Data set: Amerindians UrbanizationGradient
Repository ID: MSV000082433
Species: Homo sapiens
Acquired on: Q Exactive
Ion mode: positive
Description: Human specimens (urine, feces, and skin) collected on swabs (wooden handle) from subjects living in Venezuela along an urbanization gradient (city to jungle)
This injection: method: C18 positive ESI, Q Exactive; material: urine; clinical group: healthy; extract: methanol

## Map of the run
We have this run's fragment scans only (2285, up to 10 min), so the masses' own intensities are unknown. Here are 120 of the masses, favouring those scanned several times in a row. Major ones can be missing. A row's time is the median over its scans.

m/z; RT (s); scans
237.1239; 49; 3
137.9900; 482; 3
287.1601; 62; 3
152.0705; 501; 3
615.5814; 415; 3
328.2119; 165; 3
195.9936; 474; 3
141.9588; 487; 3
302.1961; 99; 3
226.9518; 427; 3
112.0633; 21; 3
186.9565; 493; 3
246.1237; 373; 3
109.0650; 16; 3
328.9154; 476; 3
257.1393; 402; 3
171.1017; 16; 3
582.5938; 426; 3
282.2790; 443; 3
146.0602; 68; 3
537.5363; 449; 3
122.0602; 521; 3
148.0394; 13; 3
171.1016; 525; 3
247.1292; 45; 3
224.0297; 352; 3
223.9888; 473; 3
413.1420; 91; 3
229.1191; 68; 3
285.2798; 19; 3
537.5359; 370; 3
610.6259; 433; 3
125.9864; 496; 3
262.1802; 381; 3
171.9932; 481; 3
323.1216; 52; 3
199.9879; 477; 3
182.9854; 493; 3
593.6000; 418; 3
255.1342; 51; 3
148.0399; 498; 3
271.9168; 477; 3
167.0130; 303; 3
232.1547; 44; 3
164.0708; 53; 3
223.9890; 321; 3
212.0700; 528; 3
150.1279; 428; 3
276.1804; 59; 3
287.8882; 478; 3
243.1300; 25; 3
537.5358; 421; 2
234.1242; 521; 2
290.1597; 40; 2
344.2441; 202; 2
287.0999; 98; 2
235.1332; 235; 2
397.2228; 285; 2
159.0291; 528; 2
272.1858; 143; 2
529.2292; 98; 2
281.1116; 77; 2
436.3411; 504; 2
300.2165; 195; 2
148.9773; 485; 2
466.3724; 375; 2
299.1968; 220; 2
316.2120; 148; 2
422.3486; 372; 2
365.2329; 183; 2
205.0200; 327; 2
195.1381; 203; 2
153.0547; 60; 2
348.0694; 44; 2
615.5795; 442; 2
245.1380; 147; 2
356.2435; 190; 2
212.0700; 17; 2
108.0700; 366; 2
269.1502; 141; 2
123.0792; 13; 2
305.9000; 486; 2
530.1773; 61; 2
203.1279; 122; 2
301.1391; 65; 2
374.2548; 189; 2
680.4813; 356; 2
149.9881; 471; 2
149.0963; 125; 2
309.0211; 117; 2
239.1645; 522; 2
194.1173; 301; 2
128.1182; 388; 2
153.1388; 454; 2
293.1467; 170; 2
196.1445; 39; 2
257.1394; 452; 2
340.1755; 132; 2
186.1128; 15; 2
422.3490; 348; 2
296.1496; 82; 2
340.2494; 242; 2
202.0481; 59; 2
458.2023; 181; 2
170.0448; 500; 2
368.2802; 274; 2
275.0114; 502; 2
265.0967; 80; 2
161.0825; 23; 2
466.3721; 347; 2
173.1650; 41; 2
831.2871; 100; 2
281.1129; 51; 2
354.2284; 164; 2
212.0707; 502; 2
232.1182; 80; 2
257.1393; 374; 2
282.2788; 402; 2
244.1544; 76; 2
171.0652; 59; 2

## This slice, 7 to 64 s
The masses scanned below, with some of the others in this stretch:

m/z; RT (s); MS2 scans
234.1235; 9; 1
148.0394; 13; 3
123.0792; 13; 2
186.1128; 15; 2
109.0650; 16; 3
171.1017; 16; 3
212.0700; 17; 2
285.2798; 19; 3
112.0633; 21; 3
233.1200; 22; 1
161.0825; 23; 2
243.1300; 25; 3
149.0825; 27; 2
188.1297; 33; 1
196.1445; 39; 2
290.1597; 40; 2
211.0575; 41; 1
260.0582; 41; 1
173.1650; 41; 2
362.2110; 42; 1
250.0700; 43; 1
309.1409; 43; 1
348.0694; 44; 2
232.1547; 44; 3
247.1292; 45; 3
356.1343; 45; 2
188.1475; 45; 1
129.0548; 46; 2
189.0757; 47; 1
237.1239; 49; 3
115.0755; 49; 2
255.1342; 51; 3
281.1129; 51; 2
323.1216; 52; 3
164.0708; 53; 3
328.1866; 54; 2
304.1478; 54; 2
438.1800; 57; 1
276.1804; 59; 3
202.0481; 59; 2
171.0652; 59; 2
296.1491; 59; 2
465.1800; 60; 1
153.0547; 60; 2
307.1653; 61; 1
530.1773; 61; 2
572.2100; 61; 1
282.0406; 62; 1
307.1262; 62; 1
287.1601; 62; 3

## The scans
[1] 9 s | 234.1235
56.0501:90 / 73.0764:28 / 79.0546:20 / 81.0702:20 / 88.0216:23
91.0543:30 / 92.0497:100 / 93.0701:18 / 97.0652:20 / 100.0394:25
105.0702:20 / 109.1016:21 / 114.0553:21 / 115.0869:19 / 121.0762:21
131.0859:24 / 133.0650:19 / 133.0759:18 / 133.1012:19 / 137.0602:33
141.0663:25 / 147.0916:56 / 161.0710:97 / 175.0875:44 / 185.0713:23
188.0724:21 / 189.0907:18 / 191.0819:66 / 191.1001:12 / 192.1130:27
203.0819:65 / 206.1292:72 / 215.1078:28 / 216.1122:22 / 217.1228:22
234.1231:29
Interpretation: Tentative composition C12H16N3O2+. (p = 0.78).
Peaks: m/z 56.0501 C3H6N+; m/z 73.0764 C3H9N2+; m/z 79.0546 C6H7+; m/z 81.0702 C6H9+; m/z 91.0543 C7H7+; m/z 92.0497 C6H6N+; m/z 93.0701 C7H9+; m/z 97.0652 C6H9O+; m/z 100.0394 C4H6NO2+; m/z 105.0702 C8H9+; m/z 109.1016 C8H13+; m/z 114.0553 C5H8NO2+; m/z 115.0869 C5H11N2O+; m/z 121.0762 C7H9N2+; m/z 131.0859 C10H11+; m/z 133.0650 C9H9O+; m/z 133.0759 C8H9N2+; m/z 133.1012 C10H13+; m/z 137.0602 C8H9O2+ (C4H7N3 lost); m/z 141.0663 C6H9N2O2+ (C6H7N lost); m/z 147.0916 C9H11N2+ (C3H5NO2 lost); m/z 161.0710 C9H9N2O+ (C3H7NO lost); m/z 175.0875 C10H11N2O+ (C2H5NO lost); m/z 185.0713 C11H9N2O+; m/z 191.0819 C10H11N2O2+ (C2H5N lost); m/z 192.1130 C10H14N3O+ (C2H2O lost); m/z 203.0819 C11H11N2O2+ (CH5N lost); m/z 206.1292 C11H16N3O+ (CO lost); m/z 234.1231 precursor

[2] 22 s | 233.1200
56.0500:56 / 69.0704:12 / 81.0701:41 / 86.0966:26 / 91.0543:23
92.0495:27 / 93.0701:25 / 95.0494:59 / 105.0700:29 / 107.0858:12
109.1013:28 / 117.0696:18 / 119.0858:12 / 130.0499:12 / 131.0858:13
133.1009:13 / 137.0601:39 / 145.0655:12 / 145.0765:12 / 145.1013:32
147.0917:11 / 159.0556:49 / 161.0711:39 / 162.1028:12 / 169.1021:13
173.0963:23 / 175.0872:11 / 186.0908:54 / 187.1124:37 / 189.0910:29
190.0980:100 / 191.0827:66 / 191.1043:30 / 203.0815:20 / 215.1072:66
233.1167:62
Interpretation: By mass alone: 169.1021 C13H13+, 109.1013 C8H13+, 81.0701 C6H9+, 69.0704 C5H9+. No confident formula. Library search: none.

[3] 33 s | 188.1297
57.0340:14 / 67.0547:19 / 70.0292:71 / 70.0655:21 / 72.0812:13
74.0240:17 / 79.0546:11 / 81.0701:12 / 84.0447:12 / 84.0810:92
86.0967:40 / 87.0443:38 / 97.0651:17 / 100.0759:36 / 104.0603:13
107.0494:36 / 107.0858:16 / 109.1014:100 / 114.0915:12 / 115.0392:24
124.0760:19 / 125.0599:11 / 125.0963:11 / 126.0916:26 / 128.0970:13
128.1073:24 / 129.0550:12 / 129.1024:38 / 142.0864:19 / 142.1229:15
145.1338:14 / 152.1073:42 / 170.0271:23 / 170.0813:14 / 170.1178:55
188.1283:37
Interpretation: By mass alone: 170.1178 C9H16NO2+, 142.1229 C8H16NO+, 142.0864 C7H12NO2+, 129.0550 C6H9O3+, 128.1073 C7H14NO+, 126.0916 C7H12NO+, 125.0963 C8H13O+, 115.0392 C5H7O3+, 114.0915 C6H12NO+, 109.1014 C8H13+, 100.0759 C5H10NO+, 97.0651 C6H9O+, 87.0443 C4H7O2+, 86.0967 C5H12N+, 84.0810 C5H10N+, 84.0447 C4H6NO+, 81.0701 C6H9+, 74.0240 C2H4NO2+, 72.0812 C4H10N+, 70.0655 C4H8N+, 70.0292 C3H4NO+, 67.0547 C5H7+, 57.0340 C3H5O+. No confident formula. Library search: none.

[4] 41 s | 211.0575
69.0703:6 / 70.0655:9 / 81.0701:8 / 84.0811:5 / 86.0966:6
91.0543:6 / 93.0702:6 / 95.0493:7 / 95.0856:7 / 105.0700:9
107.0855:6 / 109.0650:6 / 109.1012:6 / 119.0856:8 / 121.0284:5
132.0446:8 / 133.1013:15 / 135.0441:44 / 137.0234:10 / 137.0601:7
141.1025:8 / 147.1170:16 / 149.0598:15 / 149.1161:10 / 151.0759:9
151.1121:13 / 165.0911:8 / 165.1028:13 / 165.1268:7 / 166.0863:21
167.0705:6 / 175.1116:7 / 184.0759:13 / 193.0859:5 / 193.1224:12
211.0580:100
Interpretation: By mass alone: 109.0650 C7H9O+, 95.0493 C6H7O+, 81.0701 C6H9+, 69.0703 C5H9+. No confident formula. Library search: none.

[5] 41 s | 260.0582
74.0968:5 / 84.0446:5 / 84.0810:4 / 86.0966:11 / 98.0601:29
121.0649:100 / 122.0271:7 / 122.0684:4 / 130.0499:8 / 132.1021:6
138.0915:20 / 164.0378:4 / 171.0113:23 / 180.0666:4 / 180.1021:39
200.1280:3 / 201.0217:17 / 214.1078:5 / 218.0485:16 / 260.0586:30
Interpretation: [M+H]+ of C10H13NO5S, probably [4-(2-acetamidoethyl)phenyl] hydrogen sulfate, CC(=O)NCCc1ccc(OS(=O)(=O)O)cc1. (p = 0.71).
Peaks: m/z 84.0446 C4H6NO+; m/z 84.0810 C5H10N+; m/z 98.0601 C5H8NO+; m/z 121.0649 C8H9O+; m/z 122.0271 C3H8NO2S+; m/z 130.0499 C5H8NO3+; m/z 138.0915 C8H12NO+; m/z 164.0378 C5H10NO3S+ (C5H4O2 lost); m/z 171.0113 C7H7O3S+ (C3H7NO2 lost); m/z 180.0666 C9H10NO3+ (CH4O2S lost); m/z 180.1021 C10H14NO2+ (SO3 lost); m/z 201.0217 C8H9O4S+ (C2H5NO lost); m/z 218.0485 C8H12NO4S+ (C2H2O lost); m/z 260.0586 precursor
Candidates for C10H13NO5S [M+H]+, with the chance of each: [4-(2-acetamidoethyl)phenyl] hydrogen sulfate, CC(=O)NCCc1ccc(OS(=O)(=O)O)cc1, p=71%; other, p=29%

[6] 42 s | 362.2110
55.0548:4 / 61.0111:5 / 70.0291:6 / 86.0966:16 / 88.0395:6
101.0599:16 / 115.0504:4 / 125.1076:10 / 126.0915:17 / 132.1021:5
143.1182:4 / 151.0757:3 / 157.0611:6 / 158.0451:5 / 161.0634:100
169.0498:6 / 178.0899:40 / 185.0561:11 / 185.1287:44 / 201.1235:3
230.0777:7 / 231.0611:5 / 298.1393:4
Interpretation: By mass alone: 157.0611 C6H9N2O3+, 132.1021 C6H14NO2+, 126.0915 C7H12NO+, 125.1076 C7H13N2+, 101.0599 C5H9O2+, 88.0395 C3H6NO2+, 86.0966 C5H12N+, 70.0291 C3H4NO+. Tentative formulas, best first: C16H32N3O4S+, score 0.45. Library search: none.

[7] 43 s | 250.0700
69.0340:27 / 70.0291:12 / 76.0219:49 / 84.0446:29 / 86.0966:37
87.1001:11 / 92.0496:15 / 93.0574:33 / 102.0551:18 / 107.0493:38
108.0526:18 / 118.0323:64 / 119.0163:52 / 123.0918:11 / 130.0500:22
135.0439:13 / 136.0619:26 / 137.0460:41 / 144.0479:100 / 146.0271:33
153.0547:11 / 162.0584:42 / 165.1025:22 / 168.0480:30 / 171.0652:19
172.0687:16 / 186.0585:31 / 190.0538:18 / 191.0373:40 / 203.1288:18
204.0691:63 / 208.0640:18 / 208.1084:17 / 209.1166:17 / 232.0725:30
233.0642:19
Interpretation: By mass alone: 153.0547 C8H9O3+, 137.0460 C5H5N4O+, 136.0619 C5H6N5+, 130.0500 C5H8NO3+, 107.0493 C7H7O+, 102.0551 C4H8NO2+, 92.0496 C6H6N+, 84.0446 C4H6NO+, 70.0291 C3H4NO+, 69.0340 C4H5O+. No confident formula. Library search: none.

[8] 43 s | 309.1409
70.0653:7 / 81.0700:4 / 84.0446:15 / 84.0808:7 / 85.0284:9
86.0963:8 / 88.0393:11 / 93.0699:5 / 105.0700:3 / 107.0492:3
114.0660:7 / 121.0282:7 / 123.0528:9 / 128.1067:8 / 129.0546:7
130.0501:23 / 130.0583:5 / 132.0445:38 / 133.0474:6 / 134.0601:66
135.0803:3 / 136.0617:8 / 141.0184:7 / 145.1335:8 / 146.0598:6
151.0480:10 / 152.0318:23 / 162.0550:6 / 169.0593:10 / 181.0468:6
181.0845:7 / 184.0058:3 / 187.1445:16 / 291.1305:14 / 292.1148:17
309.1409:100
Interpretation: Losses from the precursor: NH3 to 292.1148, H2O to 291.1305. By mass alone: 130.0501 C5H8NO3+, 114.0660 C4H8N3O+, 93.0699 C7H9+, 88.0393 C3H6NO2+, 86.0963 C5H12N+, 85.0284 C4H5O2+, 84.0808 C5H10N+, 84.0446 C4H6NO+, 81.0700 C6H9+, 70.0653 C4H8N+. No confident formula. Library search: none.

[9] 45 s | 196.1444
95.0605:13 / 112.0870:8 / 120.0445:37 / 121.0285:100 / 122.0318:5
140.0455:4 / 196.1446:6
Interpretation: Composition C10H18N3O+; not identified further. This scan alone may not settle the call. Some main peaks are unassigned, so the spectrum may be mixed.

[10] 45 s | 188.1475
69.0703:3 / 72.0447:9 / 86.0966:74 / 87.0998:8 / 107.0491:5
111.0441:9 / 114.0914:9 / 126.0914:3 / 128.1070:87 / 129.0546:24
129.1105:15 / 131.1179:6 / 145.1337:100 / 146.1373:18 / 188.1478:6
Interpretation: C9H18N2O2, seen as [M+H]+; assigned to N-(5-acetamidopentyl)acetamide, CC(=O)NCCCCCNC(C)=O. The selected precursor is its M+1 isotope peak. (p = 0.93)

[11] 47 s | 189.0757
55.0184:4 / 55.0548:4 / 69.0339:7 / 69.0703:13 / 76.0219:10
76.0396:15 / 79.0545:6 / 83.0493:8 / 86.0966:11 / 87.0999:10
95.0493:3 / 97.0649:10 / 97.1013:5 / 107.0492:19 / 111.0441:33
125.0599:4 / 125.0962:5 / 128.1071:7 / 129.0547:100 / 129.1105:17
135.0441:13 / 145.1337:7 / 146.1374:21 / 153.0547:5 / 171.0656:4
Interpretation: Losses from the precursor: 3 H2O to 135.0441, C2H4O2 to 129.0547. By mass alone: 129.0547 C6H9O3+, 111.0441 C6H7O2+, 97.0649 C6H9O+, 83.0493 C5H7O+, 79.0545 C6H7+, 69.0703 C5H9+, 69.0339 C4H5O+. No confident formula. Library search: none.

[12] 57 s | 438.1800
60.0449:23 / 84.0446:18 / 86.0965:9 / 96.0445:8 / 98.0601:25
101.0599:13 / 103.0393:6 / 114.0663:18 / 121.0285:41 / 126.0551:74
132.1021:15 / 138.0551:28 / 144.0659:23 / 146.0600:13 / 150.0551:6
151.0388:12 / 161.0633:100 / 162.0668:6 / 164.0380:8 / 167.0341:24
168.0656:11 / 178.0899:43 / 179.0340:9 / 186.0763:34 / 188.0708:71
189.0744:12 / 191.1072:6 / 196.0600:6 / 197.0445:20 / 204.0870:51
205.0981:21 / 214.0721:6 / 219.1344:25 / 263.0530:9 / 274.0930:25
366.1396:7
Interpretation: By mass alone: 144.0659 C6H10NO3+, 138.0551 C7H8NO2+, 132.1021 C6H14NO2+, 126.0551 C6H8NO2+, 114.0663 C4H8N3O+, 103.0393 C4H7O3+, 101.0599 C5H9O2+, 98.0601 C5H8NO+, 96.0445 C5H6NO+, 86.0965 C5H12N+, 84.0446 C4H6NO+, 60.0449 C2H6NO+. No confident formula. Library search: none.

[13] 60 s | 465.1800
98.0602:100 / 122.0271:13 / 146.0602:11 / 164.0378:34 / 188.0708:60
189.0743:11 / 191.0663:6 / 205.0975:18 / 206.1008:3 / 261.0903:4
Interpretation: By mass alone: 98.0602 C5H8NO+. Tentative formulas, best first: C21H29N4O6S+, score 0.13. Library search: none.

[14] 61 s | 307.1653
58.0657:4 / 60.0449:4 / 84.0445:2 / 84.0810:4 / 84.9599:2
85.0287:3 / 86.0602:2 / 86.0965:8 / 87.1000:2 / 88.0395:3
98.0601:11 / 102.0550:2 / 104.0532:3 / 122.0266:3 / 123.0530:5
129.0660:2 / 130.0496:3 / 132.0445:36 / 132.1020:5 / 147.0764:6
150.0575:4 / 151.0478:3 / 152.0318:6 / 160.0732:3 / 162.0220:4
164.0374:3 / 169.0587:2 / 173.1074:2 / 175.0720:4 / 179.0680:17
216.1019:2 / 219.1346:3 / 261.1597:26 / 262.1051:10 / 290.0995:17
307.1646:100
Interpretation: Tentative composition C16H23N2O4+. (p = 0.76).
Peaks: m/z 58.0657 C3H8N+; m/z 60.0449 C2H6NO+; m/z 84.0445 C4H6NO+; m/z 84.0810 C5H10N+; m/z 85.0287 C4H5O2+; m/z 86.0602 C4H8NO+; m/z 86.0965 C5H12N+; m/z 88.0395 C3H6NO2+; m/z 98.0601 C5H8NO+; m/z 102.0550 C4H8NO2+; m/z 129.0660 C5H9N2O2+; m/z 130.0496 C5H8NO3+; m/z 132.0445 C8H6NO+; m/z 132.1020 C6H14NO2+; m/z 147.0764 C5H11N2O3+; m/z 173.1074 C11H13N2+; m/z 175.0720 C6H11N2O4+; m/z 216.1019 C13H14NO2+ (C3H9NO2 lost); m/z 219.1346 C9H19N2O4+ (C7H4 lost); m/z 261.1597 C15H21N2O2+ (CH2O2 lost); m/z 307.1646 precursor

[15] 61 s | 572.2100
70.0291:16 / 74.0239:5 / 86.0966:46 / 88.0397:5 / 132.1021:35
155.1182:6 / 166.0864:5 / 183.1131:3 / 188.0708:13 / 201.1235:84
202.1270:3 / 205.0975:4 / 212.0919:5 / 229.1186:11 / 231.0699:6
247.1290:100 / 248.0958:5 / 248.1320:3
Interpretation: By mass alone: 155.1182 C8H15N2O+, 132.1021 C6H14NO2+, 86.0966 C5H12N+, 74.0239 C2H4NO2+, 70.0291 C3H4NO+. Tentative formulas, best first: C25H38N3O8S2+, score 0.19. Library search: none.

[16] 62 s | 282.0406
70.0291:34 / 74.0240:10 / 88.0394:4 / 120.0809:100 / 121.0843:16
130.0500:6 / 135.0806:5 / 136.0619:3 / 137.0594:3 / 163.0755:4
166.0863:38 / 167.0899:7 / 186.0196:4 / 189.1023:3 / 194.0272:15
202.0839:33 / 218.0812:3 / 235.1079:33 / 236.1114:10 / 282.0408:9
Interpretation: [M+Na]+ of C10H13NO5S; best candidate, uncertain: [4-(2-acetamidoethyl)phenyl] hydrogen sulfate, CC(=O)NCCc1ccc(OS(=O)(=O)O)cc1. Another ion of the same compound would help confirm this. (p = 0.60).
Peaks: m/z 70.0291 C3H4NO+; m/z 74.0240 C2H4NO2+; m/z 120.0809 C8H10N+; m/z 130.0500 C5H8NO3+; m/z 135.0806 C9H11O+; m/z 166.0863 C9H12NO2+; m/z 186.0196 C5H9NNaO3S+ (C5H4O2 lost); m/z 194.0272 C9H8NO2S+; m/z 202.0839 C10H13NNaO2+ (SO3 lost); m/z 282.0408 precursor

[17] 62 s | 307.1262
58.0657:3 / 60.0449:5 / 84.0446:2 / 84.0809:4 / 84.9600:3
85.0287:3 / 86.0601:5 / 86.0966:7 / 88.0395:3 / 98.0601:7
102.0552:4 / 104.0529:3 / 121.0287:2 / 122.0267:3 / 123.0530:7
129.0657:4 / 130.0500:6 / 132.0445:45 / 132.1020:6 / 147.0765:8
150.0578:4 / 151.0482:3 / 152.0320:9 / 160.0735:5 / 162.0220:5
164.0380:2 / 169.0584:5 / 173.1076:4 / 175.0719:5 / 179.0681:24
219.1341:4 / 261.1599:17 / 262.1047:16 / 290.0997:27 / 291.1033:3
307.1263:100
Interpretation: Tentative composition C13H20N2NaO5+. This scan alone may not settle the call. (p = 0.70).
Peaks: m/z 58.0657 C3H8N+; m/z 60.0449 C2H6NO+; m/z 84.0446 C4H6NO+; m/z 84.0809 C5H10N+; m/z 85.0287 C4H5O2+; m/z 86.0601 C4H8NO+; m/z 86.0966 C5H12N+; m/z 88.0395 C3H6NO2+; m/z 98.0601 C5H8NO+; m/z 102.0552 C4H8NO2+; m/z 121.0287 C7H5O2+; m/z 123.0530 C4H8N2NaO+; m/z 129.0657 C5H9N2O2+; m/z 130.0500 C5H8NO3+; m/z 132.0445 C8H6NO+; m/z 132.1020 C6H14NO2+; m/z 147.0765 C5H11N2O3+; m/z 151.0482 C5H8N2NaO2+; m/z 152.0320 C5H7NNaO3+; m/z 160.0735 C8H11NNaO+; m/z 169.0584 C5H10N2NaO3+; m/z 173.1076 C11H13N2+; m/z 175.0719 C6H11N2O4+; m/z 179.0681 C8H12NaO3+; m/z 219.1341 C9H19N2O4+ (C4HNaO lost); m/z 262.1047 C12H17NNaO4+ (CH3NO lost); m/z 290.0997 C13H17NNaO5+ (NH3 lost); m/z 307.1263 precursor

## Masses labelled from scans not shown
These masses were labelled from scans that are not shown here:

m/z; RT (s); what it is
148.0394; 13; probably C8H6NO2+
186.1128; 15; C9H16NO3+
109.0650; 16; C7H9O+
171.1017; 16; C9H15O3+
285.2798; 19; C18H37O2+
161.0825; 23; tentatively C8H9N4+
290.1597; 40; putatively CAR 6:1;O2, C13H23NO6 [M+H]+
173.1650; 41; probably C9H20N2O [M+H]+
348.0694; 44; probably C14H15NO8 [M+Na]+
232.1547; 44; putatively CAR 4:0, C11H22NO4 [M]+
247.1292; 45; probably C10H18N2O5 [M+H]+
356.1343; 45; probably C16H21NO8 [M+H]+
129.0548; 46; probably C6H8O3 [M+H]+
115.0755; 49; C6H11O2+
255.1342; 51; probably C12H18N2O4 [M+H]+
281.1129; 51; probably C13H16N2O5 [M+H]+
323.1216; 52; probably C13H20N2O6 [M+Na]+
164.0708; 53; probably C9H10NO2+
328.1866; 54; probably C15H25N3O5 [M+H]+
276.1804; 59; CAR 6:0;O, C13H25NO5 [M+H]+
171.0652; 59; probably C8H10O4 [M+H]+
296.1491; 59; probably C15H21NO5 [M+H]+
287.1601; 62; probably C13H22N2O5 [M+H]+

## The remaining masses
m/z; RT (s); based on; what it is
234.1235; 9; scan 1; tentatively C12H16N3O2+
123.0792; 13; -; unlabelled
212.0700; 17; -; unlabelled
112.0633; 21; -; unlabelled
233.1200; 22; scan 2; unlabelled
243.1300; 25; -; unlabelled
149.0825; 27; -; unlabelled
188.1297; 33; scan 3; unlabelled
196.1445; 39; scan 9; probably C10H18N3O+ (the spectrum may be mixed)
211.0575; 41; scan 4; unlabelled
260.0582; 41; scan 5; likely [4-(2-acetamidoethyl)phenyl] hydrogen sulfate, C10H13NO5S [M+H]+
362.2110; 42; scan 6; unlabelled
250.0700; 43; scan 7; unlabelled
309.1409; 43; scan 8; unlabelled
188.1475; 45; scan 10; perhaps an isotope peak of C9H19N2O2+
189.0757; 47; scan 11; unlabelled
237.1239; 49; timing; probably [M+H-H2O]+ of the molecule that gives 255.1342 (C12H18N2O4)
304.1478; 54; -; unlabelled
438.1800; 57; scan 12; unlabelled
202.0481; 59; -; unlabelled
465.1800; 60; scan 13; unlabelled
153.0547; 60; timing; probably [M+H-H2O]+ of the molecule that gives 171.0652 (C8H10O4)
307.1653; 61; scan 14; tentatively C16H23N2O4+
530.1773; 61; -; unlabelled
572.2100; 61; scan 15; unlabelled
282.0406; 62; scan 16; tentatively [4-(2-acetamidoethyl)phenyl] hydrogen sulfate, C10H13NO5S [M+Na]+
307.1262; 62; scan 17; tentatively C13H20N2NaO5+

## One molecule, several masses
- At 51 s, 2 masses probably come from one molecule, C12H18N2O4: 255.1342 [M+H]+ and 237.1239 [M+H-H2O]+.
- At 59 s, 2 masses probably come from one molecule, C8H10O4: 171.0652 [M+H]+ and 153.0547 [M+H-H2O]+.